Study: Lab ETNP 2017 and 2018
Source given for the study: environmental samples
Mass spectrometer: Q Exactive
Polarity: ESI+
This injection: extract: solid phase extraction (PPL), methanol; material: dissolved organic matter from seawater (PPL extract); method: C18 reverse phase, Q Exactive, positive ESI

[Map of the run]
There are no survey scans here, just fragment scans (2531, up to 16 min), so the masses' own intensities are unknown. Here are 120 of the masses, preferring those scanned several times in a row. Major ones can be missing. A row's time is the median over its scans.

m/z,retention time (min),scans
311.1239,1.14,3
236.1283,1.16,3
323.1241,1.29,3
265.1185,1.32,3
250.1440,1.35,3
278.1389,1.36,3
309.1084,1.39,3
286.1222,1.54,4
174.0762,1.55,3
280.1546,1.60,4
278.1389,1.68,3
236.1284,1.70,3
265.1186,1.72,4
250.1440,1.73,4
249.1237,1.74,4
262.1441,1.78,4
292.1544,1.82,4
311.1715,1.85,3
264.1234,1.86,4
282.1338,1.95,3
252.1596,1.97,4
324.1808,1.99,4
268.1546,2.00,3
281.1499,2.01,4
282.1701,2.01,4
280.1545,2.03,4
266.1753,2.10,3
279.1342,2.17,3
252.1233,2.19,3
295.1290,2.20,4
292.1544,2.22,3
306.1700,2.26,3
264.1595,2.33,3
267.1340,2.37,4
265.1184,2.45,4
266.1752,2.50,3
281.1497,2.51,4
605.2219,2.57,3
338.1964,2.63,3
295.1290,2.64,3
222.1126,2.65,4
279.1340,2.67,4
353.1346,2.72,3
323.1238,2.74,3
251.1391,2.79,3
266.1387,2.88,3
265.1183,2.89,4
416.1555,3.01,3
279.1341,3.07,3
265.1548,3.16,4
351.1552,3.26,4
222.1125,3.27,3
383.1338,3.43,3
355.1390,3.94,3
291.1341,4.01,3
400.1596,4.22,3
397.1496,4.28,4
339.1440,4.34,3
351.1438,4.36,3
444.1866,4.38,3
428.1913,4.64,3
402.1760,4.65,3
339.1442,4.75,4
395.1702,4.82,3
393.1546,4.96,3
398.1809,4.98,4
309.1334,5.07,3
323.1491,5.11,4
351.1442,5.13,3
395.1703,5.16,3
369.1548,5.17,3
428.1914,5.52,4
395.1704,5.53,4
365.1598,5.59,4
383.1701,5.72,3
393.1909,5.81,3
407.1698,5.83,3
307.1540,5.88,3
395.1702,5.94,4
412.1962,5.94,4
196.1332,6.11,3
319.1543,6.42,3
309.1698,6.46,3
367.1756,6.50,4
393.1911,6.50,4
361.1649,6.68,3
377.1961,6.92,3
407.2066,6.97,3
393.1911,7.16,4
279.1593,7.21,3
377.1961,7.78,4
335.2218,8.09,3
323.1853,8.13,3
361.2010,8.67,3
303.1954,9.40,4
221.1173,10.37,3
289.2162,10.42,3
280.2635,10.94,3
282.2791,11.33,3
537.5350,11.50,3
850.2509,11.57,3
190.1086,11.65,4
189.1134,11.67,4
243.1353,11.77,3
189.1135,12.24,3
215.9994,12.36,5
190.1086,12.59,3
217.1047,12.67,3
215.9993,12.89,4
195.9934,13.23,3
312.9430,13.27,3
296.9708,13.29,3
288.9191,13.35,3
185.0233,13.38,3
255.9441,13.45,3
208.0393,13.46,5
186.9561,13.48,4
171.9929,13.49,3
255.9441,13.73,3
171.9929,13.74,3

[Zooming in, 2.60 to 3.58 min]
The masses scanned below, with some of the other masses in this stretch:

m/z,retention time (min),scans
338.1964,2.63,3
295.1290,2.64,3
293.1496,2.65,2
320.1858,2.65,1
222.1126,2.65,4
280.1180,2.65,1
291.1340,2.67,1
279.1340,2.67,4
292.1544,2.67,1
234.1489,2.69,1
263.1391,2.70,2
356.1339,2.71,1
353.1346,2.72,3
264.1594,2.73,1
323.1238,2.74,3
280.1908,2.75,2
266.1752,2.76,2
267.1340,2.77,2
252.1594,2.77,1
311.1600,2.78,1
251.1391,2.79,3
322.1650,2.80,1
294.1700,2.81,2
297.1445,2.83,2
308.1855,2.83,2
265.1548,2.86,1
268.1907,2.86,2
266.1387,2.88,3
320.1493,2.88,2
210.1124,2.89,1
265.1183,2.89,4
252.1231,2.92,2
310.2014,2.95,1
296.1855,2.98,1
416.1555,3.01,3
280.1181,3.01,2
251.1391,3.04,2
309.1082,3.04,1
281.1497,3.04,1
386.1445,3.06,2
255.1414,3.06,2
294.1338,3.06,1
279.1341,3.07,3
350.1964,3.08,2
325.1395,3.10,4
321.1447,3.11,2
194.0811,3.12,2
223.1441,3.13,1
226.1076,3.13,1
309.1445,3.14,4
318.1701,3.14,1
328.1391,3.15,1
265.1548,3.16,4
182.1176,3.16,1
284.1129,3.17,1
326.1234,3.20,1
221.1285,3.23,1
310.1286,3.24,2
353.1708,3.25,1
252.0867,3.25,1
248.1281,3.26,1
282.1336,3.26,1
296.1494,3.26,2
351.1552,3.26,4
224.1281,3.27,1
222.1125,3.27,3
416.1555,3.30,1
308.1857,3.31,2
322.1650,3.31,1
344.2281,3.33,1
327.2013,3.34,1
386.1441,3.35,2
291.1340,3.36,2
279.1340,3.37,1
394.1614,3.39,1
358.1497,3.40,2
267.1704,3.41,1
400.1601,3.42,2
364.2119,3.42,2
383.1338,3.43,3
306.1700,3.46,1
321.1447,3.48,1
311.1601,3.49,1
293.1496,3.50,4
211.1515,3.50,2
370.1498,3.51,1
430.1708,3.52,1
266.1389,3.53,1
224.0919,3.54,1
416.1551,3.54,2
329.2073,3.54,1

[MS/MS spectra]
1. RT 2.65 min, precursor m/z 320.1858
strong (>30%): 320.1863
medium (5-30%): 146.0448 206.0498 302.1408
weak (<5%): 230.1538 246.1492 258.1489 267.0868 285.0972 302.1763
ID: Best ion formula, uncertain: C18H26NO4+.

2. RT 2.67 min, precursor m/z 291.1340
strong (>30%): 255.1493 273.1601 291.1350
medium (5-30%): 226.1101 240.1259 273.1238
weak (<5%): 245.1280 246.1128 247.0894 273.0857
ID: Best ion formula, uncertain: C15H19N2O4+.

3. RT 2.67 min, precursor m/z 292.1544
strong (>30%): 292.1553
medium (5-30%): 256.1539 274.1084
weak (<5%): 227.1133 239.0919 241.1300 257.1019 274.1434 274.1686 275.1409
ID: Best ion formula, uncertain: C16H22NO4+. Estimated probability 0.82.
Assigned peaks: 274.1434: C16H20NO3+; 292.1553: C16H22NO4+ (precursor)

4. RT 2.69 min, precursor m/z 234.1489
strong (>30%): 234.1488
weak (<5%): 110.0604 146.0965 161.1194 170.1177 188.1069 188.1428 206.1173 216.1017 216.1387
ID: Ion formula C14H20NO2+; adduct and structure open. Estimated probability 0.98.
Assigned peaks: 110.0604: C6H8NO+; 146.0965: C10H12N+; 161.1194: C11H15N+•; 170.1177: C9H16NO2+; 188.1069: C12H14NO+; 188.1428: C13H18N+; 206.1173: C12H16NO2+; 216.1387: C14H18NO+; 234.1488: C14H20NO2+ (precursor)

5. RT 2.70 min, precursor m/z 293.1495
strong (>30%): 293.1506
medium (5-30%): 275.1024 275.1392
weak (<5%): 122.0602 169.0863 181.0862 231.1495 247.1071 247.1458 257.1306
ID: C15H21N2O4+; most likely C15H20N2O4 as [M+H]+. No structure assigned. Estimated probability 0.73.
Assigned peaks: 122.0602: C7H8NO+; 169.0863: C9H13O3+; 181.0862: C10H13O3+; 231.1495: C14H19N2O+; 247.1071: C13H15N2O3+; 275.1392: C15H19N2O3+; 293.1506: C15H21N2O4+ (precursor)

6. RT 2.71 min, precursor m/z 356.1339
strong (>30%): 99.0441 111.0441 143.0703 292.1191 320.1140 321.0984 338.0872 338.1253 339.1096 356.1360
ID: Ion formula C16H22NO8+; adduct and structure open. A better scan would help confirm this. Estimated probability 0.96.
Assigned peaks: 99.0441: C5H7O2+; 111.0441: C6H7O2+; 143.0703: C7H11O3+; 320.1140: C16H18NO6+; 356.1360: C16H22NO8+ (precursor)

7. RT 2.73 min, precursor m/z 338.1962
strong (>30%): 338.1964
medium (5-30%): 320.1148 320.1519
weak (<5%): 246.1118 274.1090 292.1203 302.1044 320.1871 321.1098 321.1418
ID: Best ion formula, uncertain: C18H28NO5+. Another ion of the same compound would help confirm this.

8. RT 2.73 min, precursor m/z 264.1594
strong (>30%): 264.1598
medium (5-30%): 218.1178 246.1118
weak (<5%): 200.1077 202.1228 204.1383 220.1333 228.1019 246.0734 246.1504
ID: Best ion formula, uncertain: C15H22NO3+.

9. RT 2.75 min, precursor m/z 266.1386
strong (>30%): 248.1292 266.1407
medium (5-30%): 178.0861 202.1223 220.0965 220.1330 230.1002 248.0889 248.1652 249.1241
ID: Likely calcium adduct ion: CaC11H25NO2Na+. Estimated probability 0.70.

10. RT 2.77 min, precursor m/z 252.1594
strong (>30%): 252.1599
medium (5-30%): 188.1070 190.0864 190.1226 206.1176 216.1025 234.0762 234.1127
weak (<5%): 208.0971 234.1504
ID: Best ion formula, uncertain: C14H22NO3+.

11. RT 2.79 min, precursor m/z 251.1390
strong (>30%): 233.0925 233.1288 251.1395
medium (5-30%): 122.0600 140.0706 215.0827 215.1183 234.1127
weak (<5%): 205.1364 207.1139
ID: C13H19N2O3+; most likely C13H18N2O3 as [M+H]+. No structure assigned. Estimated probability 0.76.
Assigned peaks: 122.0600: C7H8NO+; 140.0706: C7H10NO2+; 215.1183: C13H15N2O+; 233.1288: C13H17N2O2+; 234.1127: C13H16NO3+; 251.1395: C13H19N2O3+ (precursor)

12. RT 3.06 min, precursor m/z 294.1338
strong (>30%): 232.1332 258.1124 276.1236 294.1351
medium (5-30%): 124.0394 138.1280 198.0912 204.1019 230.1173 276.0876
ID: C15H20NO5+; most likely C15H19NO5 as [M+H]+. No structure assigned. Estimated probability 0.84.
Assigned peaks: 124.0394: C6H6NO2+; 138.1280: C9H16N+; 198.0912: C13H12NO+; 204.1019: C12H14NO2+; 230.1173: C14H16NO2+; 232.1332: C14H18NO2+; 258.1124: C15H16NO3+; 276.1236: C15H18NO4+; 294.1351: C15H20NO5+ (precursor)

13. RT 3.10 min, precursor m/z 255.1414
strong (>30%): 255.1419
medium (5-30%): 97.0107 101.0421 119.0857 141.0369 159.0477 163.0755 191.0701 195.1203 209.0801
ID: Ion formula C14H23O2S+; adduct and structure open. Estimated probability 0.99.
Assigned peaks: 97.0107: C5H5S+; 101.0421: C5H9S+; 119.0857: C9H11+; 141.0369: C7H9OS+; 159.0477: C7H11O2S+; 163.0755: C10H11O2+; 195.1203: C12H19S+; 255.1419: C14H23O2S+ (precursor)

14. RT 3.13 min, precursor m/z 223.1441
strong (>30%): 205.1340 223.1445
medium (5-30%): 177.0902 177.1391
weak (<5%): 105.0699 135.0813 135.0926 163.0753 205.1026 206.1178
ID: Ion formula C12H19N2O2+; adduct and structure open. Estimated probability 1.00.
Assigned peaks: 105.0699: C8H9+; 163.0753: C10H11O2+; 177.0902: C11H13O2+; 177.1391: C11H17N2+; 205.1340: C12H17N2O+; 206.1178: C12H16NO2+; 223.1445: C12H19N2O2+ (precursor)

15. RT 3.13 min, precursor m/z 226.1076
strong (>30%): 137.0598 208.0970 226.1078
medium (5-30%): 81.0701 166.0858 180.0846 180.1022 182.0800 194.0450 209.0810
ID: C11H16NO4+; most likely C11H15NO4 as [M+H]+. No structure assigned. Estimated probability 0.89.
Assigned peaks: 81.0701: C6H9+; 137.0598: C8H9O2+; 166.0858: C9H12NO2+; 180.1022: C10H14NO2+; 208.0970: C11H14NO3+; 209.0810: C11H13O4+; 226.1078: C11H16NO4+ (precursor)

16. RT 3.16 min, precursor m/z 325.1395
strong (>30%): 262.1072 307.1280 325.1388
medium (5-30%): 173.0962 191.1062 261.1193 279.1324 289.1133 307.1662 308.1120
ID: Ion formula C15H21N2O6+; adduct and structure open. Estimated probability 0.99.
Assigned peaks: 173.0962: C12H13O+; 191.1062: C12H15O2+; 262.1072: C14H16NO4+; 307.1280: C15H19N2O5+; 325.1388: C15H21N2O6+ (precursor)

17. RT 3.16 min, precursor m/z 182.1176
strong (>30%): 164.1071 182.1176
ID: C10H16NO2+; most likely C10H15NO2 as [M+H]+. No structure assigned. Estimated probability 0.98.
Assigned peaks: 164.1071: C10H14NO+; 182.1176: C10H16NO2+ (precursor)

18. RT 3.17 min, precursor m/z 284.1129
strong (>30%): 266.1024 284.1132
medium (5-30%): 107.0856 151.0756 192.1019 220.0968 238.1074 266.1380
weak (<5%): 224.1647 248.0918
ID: C13H18NO6+; most likely C13H17NO6 as [M+H]+. No structure assigned. Estimated probability 0.95.
Assigned peaks: 107.0856: C8H11+; 151.0756: C9H11O2+; 192.1019: C11H14NO2+; 220.0968: C12H14NO3+; 238.1074: C12H16NO4+; 248.0918: C13H14NO4+; 266.1024: C13H16NO5+; 284.1132: C13H18NO6+ (precursor)

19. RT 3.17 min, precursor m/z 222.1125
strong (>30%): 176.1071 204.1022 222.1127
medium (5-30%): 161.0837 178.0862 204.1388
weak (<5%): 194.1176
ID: Ion formula C12H16NO3+; adduct and structure open. Estimated probability 1.00.
Assigned peaks: 176.1071: C11H14NO+; 178.0862: C10H12NO2+; 194.1176: C11H16NO2+; 204.1022: C12H14NO2+; 222.1127: C12H16NO3+ (precursor)

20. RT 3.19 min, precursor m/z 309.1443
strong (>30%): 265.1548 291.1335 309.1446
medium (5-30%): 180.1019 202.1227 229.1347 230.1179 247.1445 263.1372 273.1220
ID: Ion formula C15H21N2O5+; adduct and structure open. Estimated probability 1.00.
Assigned peaks: 180.1019: C10H14NO2+; 202.1227: C13H16NO+; 230.1179: C14H16NO2+; 247.1445: C14H19N2O2+; 265.1548: C14H21N2O3+; 291.1335: C15H19N2O4+; 309.1446: C15H21N2O5+ (precursor)

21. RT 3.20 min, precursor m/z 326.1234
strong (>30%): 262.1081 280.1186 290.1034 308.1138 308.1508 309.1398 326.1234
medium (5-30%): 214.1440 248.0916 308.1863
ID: Ion formula C15H20NO7+; adduct and structure open. Estimated probability 1.00.
Assigned peaks: 248.0916: C13H14NO4+; 262.1081: C14H16NO4+; 280.1186: C14H18NO5+; 290.1034: C15H16NO5+; 308.1138: C15H18NO6+; 326.1234: C15H20NO7+ (precursor)

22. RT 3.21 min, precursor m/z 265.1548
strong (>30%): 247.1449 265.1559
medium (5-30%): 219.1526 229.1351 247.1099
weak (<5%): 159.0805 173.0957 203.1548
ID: Ion formula C14H21N2O3+; adduct and structure open. Estimated probability 1.00.
Assigned peaks: 159.0805: C11H11O+; 173.0957: C12H13O+; 203.1548: C13H19N2+; 247.1449: C14H19N2O2+; 265.1559: C14H21N2O3+ (precursor)

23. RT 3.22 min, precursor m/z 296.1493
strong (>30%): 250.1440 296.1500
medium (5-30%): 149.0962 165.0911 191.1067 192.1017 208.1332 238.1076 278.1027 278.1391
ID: C15H22NO5+; most likely C15H21NO5 as [M+H]+. No structure assigned. Estimated probability 0.90.
Assigned peaks: 149.0962: C10H13O+; 165.0911: C10H13O2+; 191.1067: C12H15O2+; 192.1017: C11H14NO2+; 208.1332: C12H18NO2+; 238.1076: C12H16NO4+; 250.1440: C14H20NO3+; 278.1391: C15H20NO4+; 296.1500: C15H22NO5+ (precursor)

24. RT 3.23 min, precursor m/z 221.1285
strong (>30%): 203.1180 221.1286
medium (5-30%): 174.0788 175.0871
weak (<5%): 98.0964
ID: Ion formula C12H17N2O2+; adduct and structure open. Estimated probability 1.00.
Assigned peaks: 98.0964: C6H12N+; 174.0788: C10H10N2O+•; 175.0871: C10H11N2O+; 203.1180: C12H15N2O+; 221.1286: C12H17N2O2+ (precursor)

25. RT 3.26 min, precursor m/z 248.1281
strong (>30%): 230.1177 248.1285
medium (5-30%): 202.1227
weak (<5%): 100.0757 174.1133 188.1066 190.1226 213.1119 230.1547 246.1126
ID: Ion formula C14H18NO3+; adduct and structure open. Estimated probability 1.00.
Assigned peaks: 100.0757: C5H10NO+; 188.1066: C12H14NO+; 190.1226: C12H16NO+; 202.1227: C13H16NO+; 230.1177: C14H16NO2+; 248.1285: C14H18NO3+ (precursor)

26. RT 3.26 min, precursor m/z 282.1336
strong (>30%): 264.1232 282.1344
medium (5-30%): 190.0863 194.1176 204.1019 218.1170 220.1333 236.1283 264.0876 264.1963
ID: C14H20NO5+; most likely C14H19NO5 as [M+H]+. No structure assigned. Estimated probability 0.92.
Assigned peaks: 190.0863: C11H12NO2+; 194.1176: C11H16NO2+; 204.1019: C12H14NO2+; 218.1170: C13H16NO2+; 220.1333: C13H18NO2+; 236.1283: C13H18NO3+; 264.1232: C14H18NO4+; 282.1344: C14H20NO5+ (precursor)

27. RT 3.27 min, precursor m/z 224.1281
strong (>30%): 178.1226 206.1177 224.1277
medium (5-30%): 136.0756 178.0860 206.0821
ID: Ion formula C12H18NO3+; adduct and structure open. Estimated probability 1.00.
Assigned peaks: 136.0756: C8H10NO+; 178.0860: C10H12NO2+; 178.1226: C11H16NO+; 206.1177: C12H16NO2+; 224.1277: C12H18NO3+ (precursor)

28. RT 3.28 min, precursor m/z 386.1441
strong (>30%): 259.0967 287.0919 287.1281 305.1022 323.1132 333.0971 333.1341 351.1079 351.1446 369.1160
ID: C17H24NO9+; most likely C17H20O9 as [M+NH4]+. No structure assigned. Estimated probability 0.94.
Assigned peaks: 259.0967: C15H15O4+; 287.0919: C16H15O5+; 305.1022: C16H17O6+; 323.1132: C16H19O7+; 333.0971: C17H17O7+; 351.1079: C17H19O8+

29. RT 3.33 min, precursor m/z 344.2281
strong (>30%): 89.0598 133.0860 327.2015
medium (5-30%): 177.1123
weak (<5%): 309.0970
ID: [M+NH4]+ of C14H30O8: heptaethylene glycol, OCCOCCOCCOCCOCCOCCOCCO, or an isomer much like it. Estimated probability 0.90.
Chance of each structure for C14H30O8 [M+NH4]+: 0.15 heptaethylene glycol, OCCOCCOCCOCCOCCOCCOCCO; 0.85 not listed
Assigned peaks: 89.0598: C4H9O2+; 177.1123: C8H17O4+; 327.2015: C14H31O8+

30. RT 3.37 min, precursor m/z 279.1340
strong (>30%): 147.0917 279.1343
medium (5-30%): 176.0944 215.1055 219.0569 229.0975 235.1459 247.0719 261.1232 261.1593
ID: Ion formula C14H19N2O4+; adduct and structure open. Estimated probability 0.95.
Assigned peaks: 147.0917: C9H11N2+; 176.0944: C10H12N2O+•; 229.0975: C13H13N2O2+; 261.1232: C14H17N2O3+; 279.1343: C14H19N2O4+ (precursor)

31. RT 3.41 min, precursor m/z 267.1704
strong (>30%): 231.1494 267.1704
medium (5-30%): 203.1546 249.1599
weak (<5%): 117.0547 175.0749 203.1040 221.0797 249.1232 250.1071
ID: Ion formula C14H23N2O3+; adduct and structure open. Estimated probability 1.00.
Assigned peaks: 117.0547: C5H9O3+; 175.0749: C11H11O2+; 203.1546: C13H19N2+; 231.1494: C14H19N2O+; 249.1599: C14H21N2O2+; 267.1704: C14H23N2O3+ (precursor)

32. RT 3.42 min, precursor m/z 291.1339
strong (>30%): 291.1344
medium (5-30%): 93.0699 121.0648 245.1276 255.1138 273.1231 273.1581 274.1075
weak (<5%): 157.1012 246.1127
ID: Ion formula C15H19N2O4+; adduct and structure open. Estimated probability 0.99.
Assigned peaks: 93.0699: C7H9+; 121.0648: C8H9O+; 157.1012: C12H13+; 245.1276: C14H17N2O2+; 246.1127: C14H16NO3+; 255.1138: C15H15N2O2+; 273.1231: C15H17N2O3+; 274.1075: C15H16NO4+; 291.1344: C15H19N2O4+ (precursor)

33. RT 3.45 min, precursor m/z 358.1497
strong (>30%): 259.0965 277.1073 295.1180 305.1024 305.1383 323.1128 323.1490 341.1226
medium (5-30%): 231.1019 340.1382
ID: Ion formula C16H24NO8+; adduct and structure open. Estimated probability 1.00.
Assigned peaks: 231.1019: C14H15O3+; 259.0965: C15H15O4+; 277.1073: C15H17O5+; 295.1180: C15H19O6+; 305.1024: C16H17O6+; 323.1128: C16H19O7+; 340.1382: C16H22NO7+; 341.1226: C16H21O8+

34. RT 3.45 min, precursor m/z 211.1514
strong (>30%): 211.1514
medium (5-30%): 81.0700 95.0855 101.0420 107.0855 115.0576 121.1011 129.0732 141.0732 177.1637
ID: Ion formula C13H23S+; adduct and structure open. Estimated probability 0.99.
Assigned peaks: 81.0700: C6H9+; 95.0855: C7H11+; 101.0420: C5H9S+; 107.0855: C8H11+; 115.0576: C6H11S+; 129.0732: C7H13S+; 141.0732: C8H13S+; 177.1637: C13H21+; 211.1514: C13H23S+ (precursor)

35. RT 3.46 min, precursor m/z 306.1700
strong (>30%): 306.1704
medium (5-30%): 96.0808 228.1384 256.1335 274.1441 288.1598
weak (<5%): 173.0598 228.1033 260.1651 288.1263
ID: C17H24NO4+; most likely C17H23NO4 as [M+H]+. No structure assigned. Estimated probability 0.87.
Assigned peaks: 96.0808: C6H10N+; 173.0598: C11H9O2+; 228.1384: C15H18NO+; 256.1335: C16H18NO2+; 260.1651: C16H22NO2+; 274.1441: C16H20NO3+; 288.1598: C17H22NO3+; 306.1704: C17H24NO4+ (precursor)

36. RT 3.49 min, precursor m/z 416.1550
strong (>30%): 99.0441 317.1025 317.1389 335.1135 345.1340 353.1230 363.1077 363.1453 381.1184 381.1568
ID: C18H26NO10+; most likely C18H22O10 as [M+NH4]+. No structure assigned. Estimated probability 0.98.
Assigned peaks: 99.0441: C5H7O2+; 317.1025: C17H17O6+; 335.1135: C17H19O7+; 353.1230: C17H21O8+; 363.1077: C18H19O8+; 381.1184: C18H21O9+

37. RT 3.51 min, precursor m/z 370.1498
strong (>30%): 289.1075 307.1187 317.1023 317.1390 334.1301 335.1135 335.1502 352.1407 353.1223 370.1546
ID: Ion formula C17H24NO8+; adduct and structure open. Estimated probability 1.00.
Assigned peaks: 289.1075: C16H17O5+; 307.1187: C16H19O6+; 317.1023: C17H17O6+; 335.1135: C17H19O7+; 353.1223: C17H21O8+

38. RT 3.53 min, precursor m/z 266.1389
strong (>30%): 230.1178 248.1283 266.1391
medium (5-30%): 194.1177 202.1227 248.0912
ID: Ion formula C14H20NO4+; adduct and structure open. Estimated probability 1.00.
Assigned peaks: 194.1177: C11H16NO2+; 202.1227: C13H16NO+; 230.1178: C14H16NO2+; 248.1283: C14H18NO3+; 266.1391: C14H20NO4+ (precursor)

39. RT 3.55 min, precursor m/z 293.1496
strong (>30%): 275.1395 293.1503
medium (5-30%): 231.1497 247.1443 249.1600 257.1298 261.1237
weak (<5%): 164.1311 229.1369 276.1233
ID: Ion formula C15H21N2O4+; adduct and structure open. Estimated probability 1.00.
Assigned peaks: 231.1497: C14H19N2O+; 247.1443: C14H19N2O2+; 249.1600: C14H21N2O2+; 261.1237: C14H17N2O3+; 275.1395: C15H19N2O3+; 276.1233: C15H18NO4+; 293.1503: C15H21N2O4+ (precursor)

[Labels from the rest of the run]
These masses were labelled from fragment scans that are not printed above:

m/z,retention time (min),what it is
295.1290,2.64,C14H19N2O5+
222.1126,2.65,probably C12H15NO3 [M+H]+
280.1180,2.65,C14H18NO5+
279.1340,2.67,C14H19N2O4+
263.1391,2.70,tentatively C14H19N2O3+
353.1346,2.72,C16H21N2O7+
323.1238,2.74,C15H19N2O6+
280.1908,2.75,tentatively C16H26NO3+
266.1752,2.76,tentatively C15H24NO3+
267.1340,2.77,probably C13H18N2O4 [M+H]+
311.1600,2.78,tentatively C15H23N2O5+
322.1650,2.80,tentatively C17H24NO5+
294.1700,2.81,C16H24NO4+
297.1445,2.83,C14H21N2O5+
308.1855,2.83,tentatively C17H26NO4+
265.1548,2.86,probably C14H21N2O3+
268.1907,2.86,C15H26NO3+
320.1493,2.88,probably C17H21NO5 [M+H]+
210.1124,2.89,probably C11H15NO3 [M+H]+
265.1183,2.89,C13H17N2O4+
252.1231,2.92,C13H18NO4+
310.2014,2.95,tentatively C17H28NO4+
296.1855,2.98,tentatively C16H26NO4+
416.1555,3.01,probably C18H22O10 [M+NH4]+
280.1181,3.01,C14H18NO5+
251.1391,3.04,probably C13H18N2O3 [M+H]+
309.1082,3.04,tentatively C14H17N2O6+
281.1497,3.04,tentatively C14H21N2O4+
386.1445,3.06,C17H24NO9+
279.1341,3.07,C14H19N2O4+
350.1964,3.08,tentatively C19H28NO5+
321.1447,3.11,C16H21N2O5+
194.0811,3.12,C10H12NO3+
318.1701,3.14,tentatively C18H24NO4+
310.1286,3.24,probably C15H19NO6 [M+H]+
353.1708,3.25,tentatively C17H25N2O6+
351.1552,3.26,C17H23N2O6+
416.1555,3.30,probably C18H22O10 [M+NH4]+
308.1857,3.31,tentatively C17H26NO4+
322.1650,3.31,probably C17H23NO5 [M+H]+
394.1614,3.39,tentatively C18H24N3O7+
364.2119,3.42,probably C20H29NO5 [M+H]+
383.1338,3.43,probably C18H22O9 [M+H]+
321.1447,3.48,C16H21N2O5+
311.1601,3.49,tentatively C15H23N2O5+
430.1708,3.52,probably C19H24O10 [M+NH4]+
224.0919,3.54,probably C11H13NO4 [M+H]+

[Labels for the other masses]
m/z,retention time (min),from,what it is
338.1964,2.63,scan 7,tentatively C18H28NO5+
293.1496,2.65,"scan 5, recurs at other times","probably C15H20N2O4 [M+H]+ (perhaps background, or a peak's tail)"
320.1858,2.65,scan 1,tentatively C18H26NO4+
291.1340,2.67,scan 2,tentatively C15H19N2O4+
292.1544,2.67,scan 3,tentatively C16H22NO4+
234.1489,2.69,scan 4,C14H20NO2+
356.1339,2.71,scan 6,probably C16H22NO8+
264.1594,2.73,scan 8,tentatively C15H22NO3+
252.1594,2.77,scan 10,tentatively C14H22NO3+
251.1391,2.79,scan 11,probably C13H18N2O3 [M+H]+
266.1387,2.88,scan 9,probably a calcium adduct ion
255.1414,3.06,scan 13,C14H23O2S+
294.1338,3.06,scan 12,probably C15H19NO5 [M+H]+
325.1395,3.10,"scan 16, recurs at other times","C15H21N2O6+ (perhaps background, or a peak's tail)"
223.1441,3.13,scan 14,C12H19N2O2+
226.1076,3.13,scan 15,probably C11H15NO4 [M+H]+
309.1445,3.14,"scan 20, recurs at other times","C15H21N2O5+ (perhaps background, or a peak's tail)"
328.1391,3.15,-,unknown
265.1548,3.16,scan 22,C14H21N2O3+
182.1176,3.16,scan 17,probably C10H15NO2 [M+H]+
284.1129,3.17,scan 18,probably C13H17NO6 [M+H]+
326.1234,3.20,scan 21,C15H20NO7+
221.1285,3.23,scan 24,C12H17N2O2+
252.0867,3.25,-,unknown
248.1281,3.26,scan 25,C14H18NO3+
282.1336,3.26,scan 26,probably C14H19NO5 [M+H]+
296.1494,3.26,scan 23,probably C15H21NO5 [M+H]+
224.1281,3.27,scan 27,C12H18NO3+
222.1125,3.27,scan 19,C12H16NO3+
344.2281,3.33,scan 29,"heptaethylene glycol or an isomer, C14H30O8 [M+NH4]+, usually a lab contaminant"
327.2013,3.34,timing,"probably [M+H]+ of the molecule that gives 344.2281 (heptaethylene glycol or an isomer), usually a lab contaminant"
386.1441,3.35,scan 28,probably C17H20O9 [M+NH4]+
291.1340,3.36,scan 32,C15H19N2O4+
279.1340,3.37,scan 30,C14H19N2O4+
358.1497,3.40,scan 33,C16H24NO8+
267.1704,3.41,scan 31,C14H23N2O3+
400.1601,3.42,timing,probably [M+NH4]+ of the molecule that gives 383.1338 (C18H22O9)
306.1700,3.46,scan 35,probably C17H23NO4 [M+H]+
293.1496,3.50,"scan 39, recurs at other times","C15H21N2O4+ (perhaps background, or a peak's tail)"
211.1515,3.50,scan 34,C13H23S+
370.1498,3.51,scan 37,C17H24NO8+
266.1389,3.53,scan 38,C14H20NO4+
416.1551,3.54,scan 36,probably C18H22O10 [M+NH4]+
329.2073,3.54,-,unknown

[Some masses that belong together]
- At 3.33 min, 2 masses probably come from one molecule, heptaethylene glycol or an isomer (C14H30O8), usually a lab contaminant: 344.2281 [M+NH4]+ and 327.2013 [M+H]+.
- At 3.43 min, 2 masses probably come from one molecule, C18H22O9: 383.1338 [M+H]+ and 400.1601 [M+NH4]+.